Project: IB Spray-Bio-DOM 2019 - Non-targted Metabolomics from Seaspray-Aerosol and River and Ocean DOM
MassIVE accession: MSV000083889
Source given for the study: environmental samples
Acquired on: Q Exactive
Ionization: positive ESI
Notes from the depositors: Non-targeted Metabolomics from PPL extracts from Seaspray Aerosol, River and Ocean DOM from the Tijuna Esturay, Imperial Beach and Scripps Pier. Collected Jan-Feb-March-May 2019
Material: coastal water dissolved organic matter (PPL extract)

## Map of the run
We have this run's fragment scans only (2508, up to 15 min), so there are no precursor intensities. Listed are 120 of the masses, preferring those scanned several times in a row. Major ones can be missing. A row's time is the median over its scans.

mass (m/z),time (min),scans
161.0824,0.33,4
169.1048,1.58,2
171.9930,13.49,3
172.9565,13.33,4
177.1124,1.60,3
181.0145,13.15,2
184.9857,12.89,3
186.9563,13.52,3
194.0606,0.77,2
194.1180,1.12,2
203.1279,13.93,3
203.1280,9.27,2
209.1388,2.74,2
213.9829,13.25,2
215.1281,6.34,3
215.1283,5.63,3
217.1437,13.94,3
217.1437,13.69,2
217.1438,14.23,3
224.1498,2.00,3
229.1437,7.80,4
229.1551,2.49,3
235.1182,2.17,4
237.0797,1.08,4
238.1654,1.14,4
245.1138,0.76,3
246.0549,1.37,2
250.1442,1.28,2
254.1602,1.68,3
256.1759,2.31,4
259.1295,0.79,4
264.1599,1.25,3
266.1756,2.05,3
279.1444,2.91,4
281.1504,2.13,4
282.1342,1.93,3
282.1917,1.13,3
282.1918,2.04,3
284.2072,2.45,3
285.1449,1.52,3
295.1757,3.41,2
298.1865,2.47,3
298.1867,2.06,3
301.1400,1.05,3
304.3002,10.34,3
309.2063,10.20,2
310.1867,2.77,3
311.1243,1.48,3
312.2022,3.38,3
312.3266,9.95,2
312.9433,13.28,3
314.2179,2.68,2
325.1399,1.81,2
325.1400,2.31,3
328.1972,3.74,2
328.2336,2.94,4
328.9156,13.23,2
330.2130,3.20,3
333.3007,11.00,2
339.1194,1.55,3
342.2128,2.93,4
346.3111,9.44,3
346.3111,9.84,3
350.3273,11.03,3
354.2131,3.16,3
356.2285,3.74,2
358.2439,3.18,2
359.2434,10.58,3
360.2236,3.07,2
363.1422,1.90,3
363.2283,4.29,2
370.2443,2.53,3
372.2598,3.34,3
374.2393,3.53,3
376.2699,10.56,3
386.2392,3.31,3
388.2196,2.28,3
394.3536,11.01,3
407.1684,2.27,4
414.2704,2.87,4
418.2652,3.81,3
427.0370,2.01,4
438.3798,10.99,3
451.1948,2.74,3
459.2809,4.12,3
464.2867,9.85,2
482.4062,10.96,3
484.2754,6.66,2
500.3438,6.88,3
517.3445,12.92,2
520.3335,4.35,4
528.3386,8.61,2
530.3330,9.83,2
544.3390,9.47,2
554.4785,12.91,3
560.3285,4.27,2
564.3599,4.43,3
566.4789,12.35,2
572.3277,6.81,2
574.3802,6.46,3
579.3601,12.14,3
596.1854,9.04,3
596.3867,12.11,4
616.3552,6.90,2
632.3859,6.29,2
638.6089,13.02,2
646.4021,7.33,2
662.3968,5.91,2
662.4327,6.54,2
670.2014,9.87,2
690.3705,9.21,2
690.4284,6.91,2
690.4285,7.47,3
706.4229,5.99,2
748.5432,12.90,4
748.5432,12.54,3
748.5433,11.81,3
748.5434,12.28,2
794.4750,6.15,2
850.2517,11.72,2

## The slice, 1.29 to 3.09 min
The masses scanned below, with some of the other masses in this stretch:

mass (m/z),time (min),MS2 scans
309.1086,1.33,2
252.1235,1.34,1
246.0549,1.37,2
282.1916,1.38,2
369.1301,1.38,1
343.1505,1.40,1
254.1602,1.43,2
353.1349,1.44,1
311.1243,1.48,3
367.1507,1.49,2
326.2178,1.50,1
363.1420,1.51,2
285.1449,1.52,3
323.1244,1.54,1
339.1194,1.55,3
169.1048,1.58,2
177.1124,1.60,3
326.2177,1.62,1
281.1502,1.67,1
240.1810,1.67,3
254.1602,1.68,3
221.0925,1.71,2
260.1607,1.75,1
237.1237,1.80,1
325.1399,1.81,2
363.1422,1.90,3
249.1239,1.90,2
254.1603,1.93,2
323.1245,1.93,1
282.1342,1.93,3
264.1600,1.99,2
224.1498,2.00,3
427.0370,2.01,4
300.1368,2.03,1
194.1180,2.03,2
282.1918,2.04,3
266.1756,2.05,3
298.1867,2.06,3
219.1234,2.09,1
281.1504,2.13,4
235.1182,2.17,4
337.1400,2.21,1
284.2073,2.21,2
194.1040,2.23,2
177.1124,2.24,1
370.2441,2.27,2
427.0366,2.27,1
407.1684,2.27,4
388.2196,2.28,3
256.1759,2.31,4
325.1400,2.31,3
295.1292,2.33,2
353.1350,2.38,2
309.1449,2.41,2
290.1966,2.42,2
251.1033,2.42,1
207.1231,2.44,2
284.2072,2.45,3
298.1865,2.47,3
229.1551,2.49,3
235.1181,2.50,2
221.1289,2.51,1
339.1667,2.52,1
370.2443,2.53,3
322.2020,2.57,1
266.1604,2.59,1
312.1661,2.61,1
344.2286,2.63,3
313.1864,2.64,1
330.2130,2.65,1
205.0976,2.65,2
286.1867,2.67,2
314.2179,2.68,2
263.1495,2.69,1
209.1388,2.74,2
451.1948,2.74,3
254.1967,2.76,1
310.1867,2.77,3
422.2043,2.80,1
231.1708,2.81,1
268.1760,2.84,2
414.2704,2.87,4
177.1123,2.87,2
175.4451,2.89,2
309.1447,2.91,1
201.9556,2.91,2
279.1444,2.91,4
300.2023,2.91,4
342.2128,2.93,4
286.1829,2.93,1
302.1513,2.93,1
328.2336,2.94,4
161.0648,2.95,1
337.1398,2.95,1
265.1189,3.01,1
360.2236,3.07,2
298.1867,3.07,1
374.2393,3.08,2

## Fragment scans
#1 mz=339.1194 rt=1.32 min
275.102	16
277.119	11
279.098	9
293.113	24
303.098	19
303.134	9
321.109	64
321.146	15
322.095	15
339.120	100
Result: C15H19N2O7+; most likely C15H18N2O7 as [M+H]+. No structure assigned. (p = 0.85).
Peak formulas, by exact mass:
  277.119: C14H17N2O4+
  279.098: C13H15N2O5+
  293.113: C14H17N2O5+
  303.098: C15H15N2O5+
  321.109: C15H17N2O6+
  339.120: C15H19N2O7+ precursor

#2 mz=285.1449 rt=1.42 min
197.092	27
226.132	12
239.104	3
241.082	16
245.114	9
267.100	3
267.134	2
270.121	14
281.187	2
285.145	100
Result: C13H21N2O5+; most likely C13H20N2O5 as [M+H]+. No structure assigned. (p = 0.88). Likely class: Carboxylic acids and derivatives.
Peak formulas, by exact mass:
  197.092: C9H13N2O3+
  226.132: C11H18N2O3+•
  241.082: C10H13N2O5+
  245.114: C10H17N2O5+
  267.134: C13H19N2O4+
  270.121: C12H18N2O5+•
  285.145: C13H21N2O5+ precursor
Candidates for C13H20N2O5 [M+H]+, with the chance of each:
  Palythene, CC=CNC1=C(OC)C(=NCC(=O)O)CC(O)(CO)C1: 49%
  other: 51%

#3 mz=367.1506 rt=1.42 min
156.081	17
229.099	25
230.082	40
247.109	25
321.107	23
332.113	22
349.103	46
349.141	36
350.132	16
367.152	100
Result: The ion is C17H23N2O7+. (p = 1.00).
Peak formulas, by exact mass:
  156.081: C11H10N+
  230.082: C13H12NO3+
  247.109: C13H15N2O3+
  332.113: C17H18NO6+
  349.141: C17H21N2O6+
  367.152: C17H23N2O7+ precursor

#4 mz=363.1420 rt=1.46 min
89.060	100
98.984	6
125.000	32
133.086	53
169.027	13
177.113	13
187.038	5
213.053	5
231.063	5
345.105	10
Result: Tentatively hexaethylene glycol monophosphate, O=P(O)(O)OCCOCCOCCOCCOCCOCCO (C12H27O10P, [M+H]+). (p = 0.63). Likely class: Organic phosphoric acids and derivatives.
Peak formulas, by exact mass:
  89.060: C4H9O2+
  98.984: H4O4P+
  125.000: C2H6O4P+
  169.027: C4H10O5P+
  177.113: C8H17O4+
  187.038: C4H12O6P+
  213.053: C6H14O6P+
  231.063: C6H16O7P+
Candidates for C12H27O10P [M+H]+, with the chance of each:
  hexaethylene glycol monophosphate, O=P(O)(O)OCCOCCOCCOCCOCCOCCO: 63%
  bis[2-[2-(2-hydroxyethoxy)ethoxy]ethyl] hydrogen phosphate, O=P(O)(OCCOCCOCCO)OCCOCCOCCO: 11%
  other: 26%

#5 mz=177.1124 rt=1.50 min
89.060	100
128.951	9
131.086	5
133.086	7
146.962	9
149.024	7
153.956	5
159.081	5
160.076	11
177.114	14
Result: The ion is C8H17O4+. (p = 0.98).
Peak formulas, by exact mass:
  89.060: C4H9O2+
  177.114: C8H17O4+ precursor

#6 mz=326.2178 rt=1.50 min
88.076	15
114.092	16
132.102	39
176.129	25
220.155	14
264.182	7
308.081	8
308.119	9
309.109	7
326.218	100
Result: C14H32NO7+; most likely C14H31NO7 as [M+H]+. No structure assigned. (p = 0.97).
Peak formulas, by exact mass:
  88.076: C4H10NO+
  114.092: C6H12NO+
  132.102: C6H14NO2+
  176.129: C8H18NO3+
  220.155: C10H22NO4+
  326.218: C14H32NO7+ precursor

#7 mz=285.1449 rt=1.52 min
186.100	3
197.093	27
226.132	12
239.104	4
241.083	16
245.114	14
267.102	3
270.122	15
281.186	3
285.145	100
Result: C13H21N2O5+; most likely C13H20N2O5 as [M+H]+. No structure assigned. (p = 0.88). Likely class: Carboxylic acids and derivatives.
Peak formulas, by exact mass:
  197.093: C9H13N2O3+
  226.132: C11H18N2O3+•
  239.104: C11H15N2O4+
  241.083: C10H13N2O5+
  245.114: C10H17N2O5+
  270.122: C12H18N2O5+•
  285.145: C13H21N2O5+ precursor
Candidates for C13H20N2O5 [M+H]+, with the chance of each:
  Palythene, CC=CNC1=C(OC)C(=NCC(=O)O)CC(O)(CO)C1: 49%
  other: 51%

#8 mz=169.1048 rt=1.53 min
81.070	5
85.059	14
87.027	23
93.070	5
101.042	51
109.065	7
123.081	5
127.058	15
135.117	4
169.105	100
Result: The ion is C10H17S+. (p = 1.00).
Peak formulas, by exact mass:
  81.070: C6H9+
  87.027: C4H7S+
  93.070: C7H9+
  101.042: C5H9S+
  127.058: C7H11S+
  135.117: C10H15+
  169.105: C10H17S+ precursor

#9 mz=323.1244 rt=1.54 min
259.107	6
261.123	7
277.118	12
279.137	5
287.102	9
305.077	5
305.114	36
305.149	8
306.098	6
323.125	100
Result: The ion is C15H19N2O6+. (p = 0.99).
Peak formulas, by exact mass:
  259.107: C14H15N2O3+
  261.123: C14H17N2O3+
  277.118: C14H17N2O4+
  287.102: C15H15N2O4+
  305.114: C15H17N2O5+
  306.098: C15H16NO6+
  323.125: C15H19N2O6+ precursor

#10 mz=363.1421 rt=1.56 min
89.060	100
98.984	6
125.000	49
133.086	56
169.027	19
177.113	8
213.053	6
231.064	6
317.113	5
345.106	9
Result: Tentatively hexaethylene glycol monophosphate, O=P(O)(O)OCCOCCOCCOCCOCCOCCO (C12H27O10P, [M+H]+). (p = 0.64). Likely class: Organic phosphoric acids and derivatives.
Peak formulas, by exact mass:
  89.060: C4H9O2+
  98.984: H4O4P+
  125.000: C2H6O4P+
  169.027: C4H10O5P+
  177.113: C8H17O4+
  213.053: C6H14O6P+
  231.064: C6H16O7P+
Candidates for C12H27O10P [M+H]+, with the chance of each:
  hexaethylene glycol monophosphate, O=P(O)(O)OCCOCCOCCOCCOCCOCCO: 64%
  bis[2-[2-(2-hydroxyethoxy)ethoxy]ethyl] hydrogen phosphate, O=P(O)(OCCOCCOCCO)OCCOCCOCCO: 11%
  other: 25%

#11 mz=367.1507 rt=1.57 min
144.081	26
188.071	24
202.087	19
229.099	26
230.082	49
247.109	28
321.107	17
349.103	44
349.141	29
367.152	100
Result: Tentatively Tryptophan 2-C-mannoside, NC(Cc1c(C2OC(CO)C(O)C(O)C2O)[nH]c2ccccc12)C(=O)O (C17H22N2O7, [M+H]+). (p = 0.58).
Peak formulas, by exact mass:
  144.081: C10H10N+
  188.071: C11H10NO2+
  202.087: C12H12NO2+
  230.082: C13H12NO3+
  247.109: C13H15N2O3+
  367.152: C17H23N2O7+ precursor
Candidates for C17H22N2O7 [M+H]+, with the chance of each:
  Tryptophan 2-C-mannoside, NC(Cc1c(C2OC(CO)C(O)C(O)C2O)[nH]c2ccccc12)C(=O)O: 58%
  O=C(O)C1Cc2c([nH]c3ccccc23)C(C(O)C(O)C(O)C(O)CO)N1: 10%
  1-beta-D-Glucopyranosyl-L-tryptophan, NC(Cc1cn(C2OC(CO)C(O)C(O)C2O)c2ccccc12)C(=O)O: 6%
  other: 26%

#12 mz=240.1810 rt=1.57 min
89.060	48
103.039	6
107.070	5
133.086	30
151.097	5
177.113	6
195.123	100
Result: Likely 3,6,9,12-Tetraoxatetradecan-1-ol, CCOCCOCCOCCOCCO (C10H22O5, [M+NH4]+). (p = 0.73). Likely class: Organooxygen compounds.
Peak formulas, by exact mass:
  89.060: C4H9O2+
  103.039: C4H7O3+
  107.070: C4H11O3+
  151.097: C6H15O4+
  177.113: C8H17O4+
  195.123: C8H19O5+
Candidates for C10H22O5 [M+NH4]+, with the chance of each:
  3,6,9,12-Tetraoxatetradecan-1-ol, CCOCCOCCOCCOCCO: 73%
  other: 27%

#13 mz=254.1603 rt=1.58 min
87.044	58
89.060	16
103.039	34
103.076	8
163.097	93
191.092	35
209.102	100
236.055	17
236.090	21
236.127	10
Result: C10H24NO6+; most likely C10H20O6 as [M+NH4]+. No structure assigned. (p = 0.79).
Peak formulas, by exact mass:
  87.044: C4H7O2+
  89.060: C4H9O2+
  103.039: C4H7O3+
  103.076: C5H11O2+
  163.097: C7H15O4+
  191.092: C8H15O5+
  209.102: C8H17O6+

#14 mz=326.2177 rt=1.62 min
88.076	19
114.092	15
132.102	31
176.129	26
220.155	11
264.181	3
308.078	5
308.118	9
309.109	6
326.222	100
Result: Candidate ion formulas, none certain: C14H32NO7+, score 0.86. If C14H32NO7+: assigned ions: 264.181 C12H26NO5+, 220.155 C10H22NO4+, 176.129 C8H18NO3+, 132.102 C6H14NO2+, 114.092 C6H12NO+, 88.076 C4H10NO+.

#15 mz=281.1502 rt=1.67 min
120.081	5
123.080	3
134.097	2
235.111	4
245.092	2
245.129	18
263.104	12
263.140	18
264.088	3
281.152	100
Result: The ion is C14H21N2O4+. (p = 0.95).
Peak formulas, by exact mass:
  120.081: C8H10N+
  134.097: C9H12N+
  245.129: C14H17N2O2+
  263.140: C14H19N2O3+
  281.152: C14H21N2O4+ precursor

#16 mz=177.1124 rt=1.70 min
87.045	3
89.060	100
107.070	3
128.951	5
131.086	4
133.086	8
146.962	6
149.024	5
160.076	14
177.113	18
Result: The ion is C8H17O4+. (p = 1.00).
Peak formulas, by exact mass:
  89.060: C4H9O2+
  177.113: C8H17O4+ precursor

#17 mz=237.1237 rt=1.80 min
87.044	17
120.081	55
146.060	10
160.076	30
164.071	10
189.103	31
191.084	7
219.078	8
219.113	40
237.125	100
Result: The ion is C12H17N2O3+. A better scan would help confirm this. (p = 0.97).
Peak formulas, by exact mass:
  87.044: C4H7O2+
  120.081: C8H10N+
  146.060: C9H8NO+
  160.076: C10H10NO+
  164.071: C9H10NO2+
  189.103: C11H13N2O+
  219.113: C12H15N2O2+
  237.125: C12H17N2O3+ precursor

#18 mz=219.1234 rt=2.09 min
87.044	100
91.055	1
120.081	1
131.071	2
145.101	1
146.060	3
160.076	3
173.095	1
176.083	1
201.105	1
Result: Best ion formula, uncertain: C10H19O5+. (p = 0.62).
Peak formulas, by exact mass:
  87.044: C4H7O2+

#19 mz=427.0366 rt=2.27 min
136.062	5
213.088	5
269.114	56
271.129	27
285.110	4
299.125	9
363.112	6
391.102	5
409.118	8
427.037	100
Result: Fragments with one fitting formula: 136.062 C5H6N5+.

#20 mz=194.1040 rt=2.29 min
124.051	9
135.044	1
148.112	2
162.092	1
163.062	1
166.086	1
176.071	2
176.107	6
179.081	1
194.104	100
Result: C8H12N5O+; most likely C8H11N5O as [M+H]+. No structure assigned.

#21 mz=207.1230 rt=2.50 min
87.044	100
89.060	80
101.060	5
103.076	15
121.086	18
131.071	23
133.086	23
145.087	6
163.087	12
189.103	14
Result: Candidate ion formulas, none certain: C9H19O5+, score 0.76. If right, neutral C9H18O5, [M+H]+. If C9H19O5+: fragments: 145.087 C7H13O3+, 131.071 C6H11O3+, 121.086 C5H13O3+, 103.076 C5H11O2+, 101.060 C5H9O2+, 89.060 C4H9O2+, 87.044 C4H7O2+.

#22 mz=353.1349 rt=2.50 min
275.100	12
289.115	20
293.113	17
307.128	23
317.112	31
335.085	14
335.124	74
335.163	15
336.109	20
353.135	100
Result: Best ion formula, uncertain: C16H21N2O7+.

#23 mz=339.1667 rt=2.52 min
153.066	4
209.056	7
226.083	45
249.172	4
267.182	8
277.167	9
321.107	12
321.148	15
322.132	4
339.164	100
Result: Fragments with one fitting formula: 153.066 C7H9N2O2+.

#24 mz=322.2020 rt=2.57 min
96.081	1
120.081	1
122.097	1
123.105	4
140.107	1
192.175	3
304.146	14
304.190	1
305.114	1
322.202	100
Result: Best ion formula, uncertain: C18H28NO4+. A better scan would help confirm this.

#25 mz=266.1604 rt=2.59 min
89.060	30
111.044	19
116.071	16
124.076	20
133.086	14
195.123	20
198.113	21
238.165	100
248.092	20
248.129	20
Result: Best ion formula, uncertain: C11H24NO6+. This ion alone may not settle the call. (p = 0.84).
Peak formulas, by exact mass:
  89.060: C4H9O2+
  111.044: C6H7O2+
  116.071: C5H10NO2+
  124.076: C7H10NO+
  195.123: C8H19O5+
  198.113: C10H16NO3+
  238.165: C10H24NO5+

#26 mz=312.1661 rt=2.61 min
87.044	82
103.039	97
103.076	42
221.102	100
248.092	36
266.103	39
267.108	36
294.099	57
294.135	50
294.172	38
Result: C12H26NO8+; most likely C12H22O8 as [M+NH4]+. No structure assigned. (p = 0.76).
Peak formulas, by exact mass:
  87.044: C4H7O2+
  103.039: C4H7O3+
  103.076: C5H11O2+
  221.102: C9H17O6+
  267.108: C10H19O8+
Candidates for C12H22O8 [M+NH4]+, with the chance of each:
  CCOC(=O)COCCOCCOCCOCC(=O)O: 18%
  other: 82%

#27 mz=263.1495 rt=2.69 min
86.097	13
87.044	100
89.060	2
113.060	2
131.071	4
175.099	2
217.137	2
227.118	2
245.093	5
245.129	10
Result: Fragments with one fitting formula: 87.044 C4H7O2+, 86.097 C5H12N+.

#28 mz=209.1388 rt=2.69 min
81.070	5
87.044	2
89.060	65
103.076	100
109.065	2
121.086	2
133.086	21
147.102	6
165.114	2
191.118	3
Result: Likely COCCOCCOCCOCCO (C9H20O5, [M+H]+). (p = 0.82). Likely class: Organooxygen compounds.
Peak formulas, by exact mass:
  81.070: C6H9+
  89.060: C4H9O2+
  103.076: C5H11O2+
  147.102: C7H15O3+
Candidates for C9H20O5 [M+H]+, with the chance of each:
  COCCOCCOCCOCCO: 82%
  other: 18%

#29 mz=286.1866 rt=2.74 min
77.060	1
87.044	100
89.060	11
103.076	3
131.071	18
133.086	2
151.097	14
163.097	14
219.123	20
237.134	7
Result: C11H28NO7+; most likely C11H24O7 as [M+NH4]+. No structure assigned. (p = 0.87). Likely class: Organooxygen compounds.
Peak formulas, by exact mass:
  87.044: C4H7O2+
  89.060: C4H9O2+
  131.071: C6H11O3+
  151.097: C6H15O4+
  219.123: C10H19O5+
  237.134: C10H21O6+
Candidates for C11H24O7 [M+NH4]+, with the chance of each:
  COC(O)COCCOCCOCCOCCO: 23%
  other: 77%

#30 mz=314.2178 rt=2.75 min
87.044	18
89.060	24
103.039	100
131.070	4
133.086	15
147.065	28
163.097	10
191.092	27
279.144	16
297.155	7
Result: Best ion formula, uncertain: C13H32NO7+. (p = 0.59).
Peak formulas, by exact mass:
  87.044: C4H7O2+
  89.060: C4H9O2+
  103.039: C4H7O3+
  131.070: C6H11O3+
  147.065: C6H11O4+
  163.097: C7H15O4+

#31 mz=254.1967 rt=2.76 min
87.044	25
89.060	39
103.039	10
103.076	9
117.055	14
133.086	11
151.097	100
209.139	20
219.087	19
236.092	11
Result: C11H28NO5+; most likely C11H24O5 as [M+NH4]+. No structure assigned. (p = 0.88).
Peak formulas, by exact mass:
  87.044: C4H7O2+
  89.060: C4H9O2+
  103.039: C4H7O3+
  103.076: C5H11O2+
  117.055: C5H9O3+
  151.097: C6H15O4+
  209.139: C9H21O5+

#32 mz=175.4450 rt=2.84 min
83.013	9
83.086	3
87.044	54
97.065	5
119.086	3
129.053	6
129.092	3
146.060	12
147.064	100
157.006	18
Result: No confident match or formula.

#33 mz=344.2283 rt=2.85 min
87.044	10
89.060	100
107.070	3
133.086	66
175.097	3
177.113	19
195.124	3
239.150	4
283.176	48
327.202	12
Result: Tentatively heptaethylene glycol, OCCOCCOCCOCCOCCOCCOCCO (C14H30O8, [M+NH4]+). (p = 0.55). Likely class: Organooxygen compounds.
Peak formulas, by exact mass:
  87.044: C4H7O2+
  89.060: C4H9O2+
  177.113: C8H17O4+
  283.176: C12H27O7+
  327.202: C14H31O8+
Candidates for C14H30O8 [M+NH4]+, with the chance of each:
  heptaethylene glycol, OCCOCCOCCOCCOCCOCCOCCO: 55%
  other: 45%

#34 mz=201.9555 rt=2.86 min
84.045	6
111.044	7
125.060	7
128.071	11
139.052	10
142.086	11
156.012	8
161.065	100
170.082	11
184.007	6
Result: Unknown.

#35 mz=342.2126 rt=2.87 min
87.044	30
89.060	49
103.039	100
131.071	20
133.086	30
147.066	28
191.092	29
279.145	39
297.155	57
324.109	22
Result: Tentatively CCOC(=O)COCCOCCOCCOCCOCCO or a related isomer (C14H28O8, [M+NH4]+). (p = 0.50).
Peak formulas, by exact mass:
  87.044: C4H7O2+
  89.060: C4H9O2+
  103.039: C4H7O3+
  131.071: C6H11O3+
  147.066: C6H11O4+
  279.145: C12H23O7+
  297.155: C12H25O8+
Candidates for C14H28O8 [M+NH4]+, with the chance of each:
  CCOC(=O)COCCOCCOCCOCCOCCO: 42%
  other: 58%

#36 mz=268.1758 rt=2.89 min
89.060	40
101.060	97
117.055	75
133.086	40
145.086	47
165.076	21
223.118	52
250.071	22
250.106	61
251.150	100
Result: Tentatively ethyl 3-[2-[2-(2-hydroxyethoxy)ethoxy]ethoxy]propanoate, CCOC(=O)CCOCCOCCOCCO or a related isomer (C11H22O6, [M+NH4]+). (p = 0.51).
Peak formulas, by exact mass:
  89.060: C4H9O2+
  101.060: C5H9O2+
  117.055: C5H9O3+
  145.086: C7H13O3+
  165.076: C6H13O5+
  223.118: C9H19O6+
  251.150: C11H23O6+
Candidates for C11H22O6 [M+NH4]+, with the chance of each:
  ethyl 3-[2-[2-(2-hydroxyethoxy)ethoxy]ethoxy]propanoate, CCOC(=O)CCOCCOCCOCCO: 23%
  other: 77%

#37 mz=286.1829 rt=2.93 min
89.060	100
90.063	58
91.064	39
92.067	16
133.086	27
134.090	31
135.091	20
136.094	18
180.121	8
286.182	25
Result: Fragments with one fitting formula: 89.060 C4H9O2+.

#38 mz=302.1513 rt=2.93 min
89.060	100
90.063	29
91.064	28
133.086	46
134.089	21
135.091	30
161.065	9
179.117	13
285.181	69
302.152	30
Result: Fragments with one fitting formula: 89.060 C4H9O2+.

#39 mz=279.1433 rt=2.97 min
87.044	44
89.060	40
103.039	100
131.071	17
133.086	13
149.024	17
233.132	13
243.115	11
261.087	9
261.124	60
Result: Fragments with one fitting formula: 131.071 C6H11O3+, 103.039 C4H7O3+, 89.060 C4H9O2+, 87.044 C4H7O2+.

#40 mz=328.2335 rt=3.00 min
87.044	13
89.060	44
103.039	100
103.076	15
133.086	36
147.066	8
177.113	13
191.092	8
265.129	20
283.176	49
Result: C14H34NO7+; most likely C14H30O7 as [M+NH4]+. No structure assigned. (p = 0.90). Likely class: Organooxygen compounds.
Peak formulas, by exact mass:
  87.044: C4H7O2+
  89.060: C4H9O2+
  103.039: C4H7O3+
  103.076: C5H11O2+
  147.066: C6H11O4+
  177.113: C8H17O4+
  283.176: C12H27O7+

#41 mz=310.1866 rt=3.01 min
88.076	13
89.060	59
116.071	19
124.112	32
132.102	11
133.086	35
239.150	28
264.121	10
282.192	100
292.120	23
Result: Best ion formula, uncertain: C13H28NO7+. (p = 0.70).
Peak formulas, by exact mass:
  88.076: C4H10NO+
  89.060: C4H9O2+
  116.071: C5H10NO2+
  124.112: C8H14N+
  132.102: C6H14NO2+
  239.150: C10H23O6+
  282.192: C12H28NO6+
Candidates for C13H27NO7 [M+H]+, with the chance of each:
  O=CNCCOCCOCCOCCOCCOCCO (in silico): 11%
  other: 89%

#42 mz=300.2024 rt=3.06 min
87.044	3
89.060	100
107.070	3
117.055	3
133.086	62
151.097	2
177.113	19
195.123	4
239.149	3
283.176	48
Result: Likely Hexaethylene glycol, OCCOCCOCCOCCOCCOCCO (C12H26O7, [M+NH4]+). (p = 0.77). Likely class: Organooxygen compounds.
Peak formulas, by exact mass:
  89.060: C4H9O2+
  283.176: C12H27O7+
Candidates for C12H26O7 [M+NH4]+, with the chance of each:
  Hexaethylene glycol, OCCOCCOCCOCCOCCOCCO: 77%
  other: 23%

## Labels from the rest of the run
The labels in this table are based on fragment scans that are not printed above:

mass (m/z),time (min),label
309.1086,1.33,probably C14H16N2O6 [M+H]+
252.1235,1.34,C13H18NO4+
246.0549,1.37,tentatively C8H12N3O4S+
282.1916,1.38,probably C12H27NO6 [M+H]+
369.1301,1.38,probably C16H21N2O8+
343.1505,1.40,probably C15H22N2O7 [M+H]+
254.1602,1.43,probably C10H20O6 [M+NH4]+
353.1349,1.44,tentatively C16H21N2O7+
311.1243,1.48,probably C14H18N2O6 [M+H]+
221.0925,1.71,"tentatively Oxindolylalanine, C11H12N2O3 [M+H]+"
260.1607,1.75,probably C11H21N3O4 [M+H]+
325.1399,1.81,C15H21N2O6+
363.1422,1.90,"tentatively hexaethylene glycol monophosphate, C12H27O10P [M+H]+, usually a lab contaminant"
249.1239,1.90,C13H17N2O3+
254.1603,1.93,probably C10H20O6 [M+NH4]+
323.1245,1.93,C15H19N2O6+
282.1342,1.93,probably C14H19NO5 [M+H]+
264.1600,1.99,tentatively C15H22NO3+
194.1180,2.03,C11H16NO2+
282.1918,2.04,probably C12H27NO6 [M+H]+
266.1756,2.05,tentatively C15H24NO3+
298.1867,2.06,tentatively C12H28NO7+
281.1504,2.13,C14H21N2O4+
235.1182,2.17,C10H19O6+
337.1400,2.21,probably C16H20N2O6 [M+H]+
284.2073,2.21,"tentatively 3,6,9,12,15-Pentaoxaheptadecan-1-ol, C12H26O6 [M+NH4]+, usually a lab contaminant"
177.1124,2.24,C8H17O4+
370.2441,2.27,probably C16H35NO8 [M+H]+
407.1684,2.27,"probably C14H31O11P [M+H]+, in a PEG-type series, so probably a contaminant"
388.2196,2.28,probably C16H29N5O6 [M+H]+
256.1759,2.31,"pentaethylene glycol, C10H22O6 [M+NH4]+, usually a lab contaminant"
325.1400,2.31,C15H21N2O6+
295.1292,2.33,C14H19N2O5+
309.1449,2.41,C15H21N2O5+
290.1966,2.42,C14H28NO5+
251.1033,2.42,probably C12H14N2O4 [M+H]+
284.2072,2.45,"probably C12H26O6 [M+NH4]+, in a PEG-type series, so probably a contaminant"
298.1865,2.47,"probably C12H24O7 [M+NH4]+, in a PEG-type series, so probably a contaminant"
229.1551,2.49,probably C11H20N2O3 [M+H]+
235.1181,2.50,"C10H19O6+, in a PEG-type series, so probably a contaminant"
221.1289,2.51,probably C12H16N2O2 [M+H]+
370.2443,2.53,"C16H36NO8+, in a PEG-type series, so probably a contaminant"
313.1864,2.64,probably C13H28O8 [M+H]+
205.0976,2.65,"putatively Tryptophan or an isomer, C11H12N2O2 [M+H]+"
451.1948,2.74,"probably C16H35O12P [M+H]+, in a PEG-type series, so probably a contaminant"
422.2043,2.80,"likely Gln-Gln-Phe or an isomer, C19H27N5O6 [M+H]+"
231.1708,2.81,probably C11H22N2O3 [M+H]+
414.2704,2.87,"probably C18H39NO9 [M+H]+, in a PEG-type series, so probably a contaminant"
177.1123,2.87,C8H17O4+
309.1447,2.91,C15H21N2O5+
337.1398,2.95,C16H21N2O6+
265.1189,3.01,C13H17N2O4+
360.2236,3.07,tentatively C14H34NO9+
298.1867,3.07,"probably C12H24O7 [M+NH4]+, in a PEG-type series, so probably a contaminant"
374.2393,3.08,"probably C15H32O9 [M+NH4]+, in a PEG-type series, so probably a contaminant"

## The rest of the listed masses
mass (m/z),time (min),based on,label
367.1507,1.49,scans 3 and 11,"tentatively Tryptophan 2-C-mannoside, C17H22N2O7 [M+H]+"
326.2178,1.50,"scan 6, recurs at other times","probably C14H31NO7 [M+H]+ (perhaps background, or a peak's tail)"
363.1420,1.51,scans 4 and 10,"tentatively hexaethylene glycol monophosphate, C12H27O10P [M+H]+, usually a lab contaminant"
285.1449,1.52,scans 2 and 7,probably C13H20N2O5 [M+H]+
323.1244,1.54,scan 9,C15H19N2O6+
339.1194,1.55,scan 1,probably C15H18N2O7 [M+H]+
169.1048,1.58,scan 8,C10H17S+
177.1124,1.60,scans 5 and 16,C8H17O4+
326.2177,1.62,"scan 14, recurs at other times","not assigned (perhaps background, or a peak's tail)"
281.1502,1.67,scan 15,C14H21N2O4+
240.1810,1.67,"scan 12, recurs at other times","likely 3,6,9,12-Tetraoxatetradecan-1-ol, C10H22O5 [M+NH4]+, usually a lab contaminant (perhaps background, or a peak's tail)"
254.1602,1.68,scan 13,probably C10H20O6 [M+NH4]+
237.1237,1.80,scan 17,probably C12H17N2O3+
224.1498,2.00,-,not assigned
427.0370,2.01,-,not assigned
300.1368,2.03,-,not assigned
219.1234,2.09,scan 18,tentatively C10H19O5+
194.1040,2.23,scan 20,probably C8H11N5O [M+H]+
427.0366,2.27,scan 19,not assigned
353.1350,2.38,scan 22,tentatively C16H21N2O7+
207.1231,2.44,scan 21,not assigned
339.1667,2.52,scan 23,not assigned
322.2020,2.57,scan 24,tentatively C18H28NO4+
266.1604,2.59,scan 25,"tentatively C11H24NO6+, in a PEG-type series, so probably a contaminant"
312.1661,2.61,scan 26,probably C12H22O8 [M+NH4]+
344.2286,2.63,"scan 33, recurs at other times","tentatively heptaethylene glycol, C14H30O8 [M+NH4]+, usually a lab contaminant (perhaps background, or a peak's tail)"
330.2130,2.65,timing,probably [M+NH4]+ of the molecule that gives 313.1864 (C13H28O8)
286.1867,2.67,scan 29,"probably C11H24O7 [M+NH4]+, in a PEG-type series, so probably a contaminant"
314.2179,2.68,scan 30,"tentatively C13H32NO7+, in a PEG-type series, so probably a contaminant"
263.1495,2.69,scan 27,not assigned
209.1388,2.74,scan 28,"likely COCCOCCOCCOCCO, C9H20O5 [M+H]+, usually a lab contaminant"
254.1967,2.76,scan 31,probably C11H24O5 [M+NH4]+
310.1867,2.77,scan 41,"tentatively C13H28NO7+, in a PEG-type series, so probably a contaminant"
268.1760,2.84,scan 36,"tentatively ethyl 3-[2-[2-(2-hydroxyethoxy)ethoxy]ethoxy]propanoate or an isomer, C11H22O6 [M+NH4]+, usually a lab contaminant"
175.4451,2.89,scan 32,not assigned
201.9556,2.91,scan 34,not assigned
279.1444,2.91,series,"likely an ethoxylated polymer, one of a series 44.026 Da apart in neutral mass"
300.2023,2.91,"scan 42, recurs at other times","likely Hexaethylene glycol, C12H26O7 [M+NH4]+, usually a lab contaminant (perhaps background, or a peak's tail)"
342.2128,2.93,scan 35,"tentatively CCOC(=O)COCCOCCOCCOCCOCCO or an isomer, C14H28O8 [M+NH4]+, usually a lab contaminant"
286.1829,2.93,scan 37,not assigned
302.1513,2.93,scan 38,not assigned
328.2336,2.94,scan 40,"probably C14H30O7 [M+NH4]+, in a PEG-type series, so probably a contaminant"
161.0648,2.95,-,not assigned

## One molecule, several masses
- At 2.64 min, 2 masses probably come from one molecule, C13H28O8: 313.1864 [M+H]+ and 330.2130 [M+NH4]+.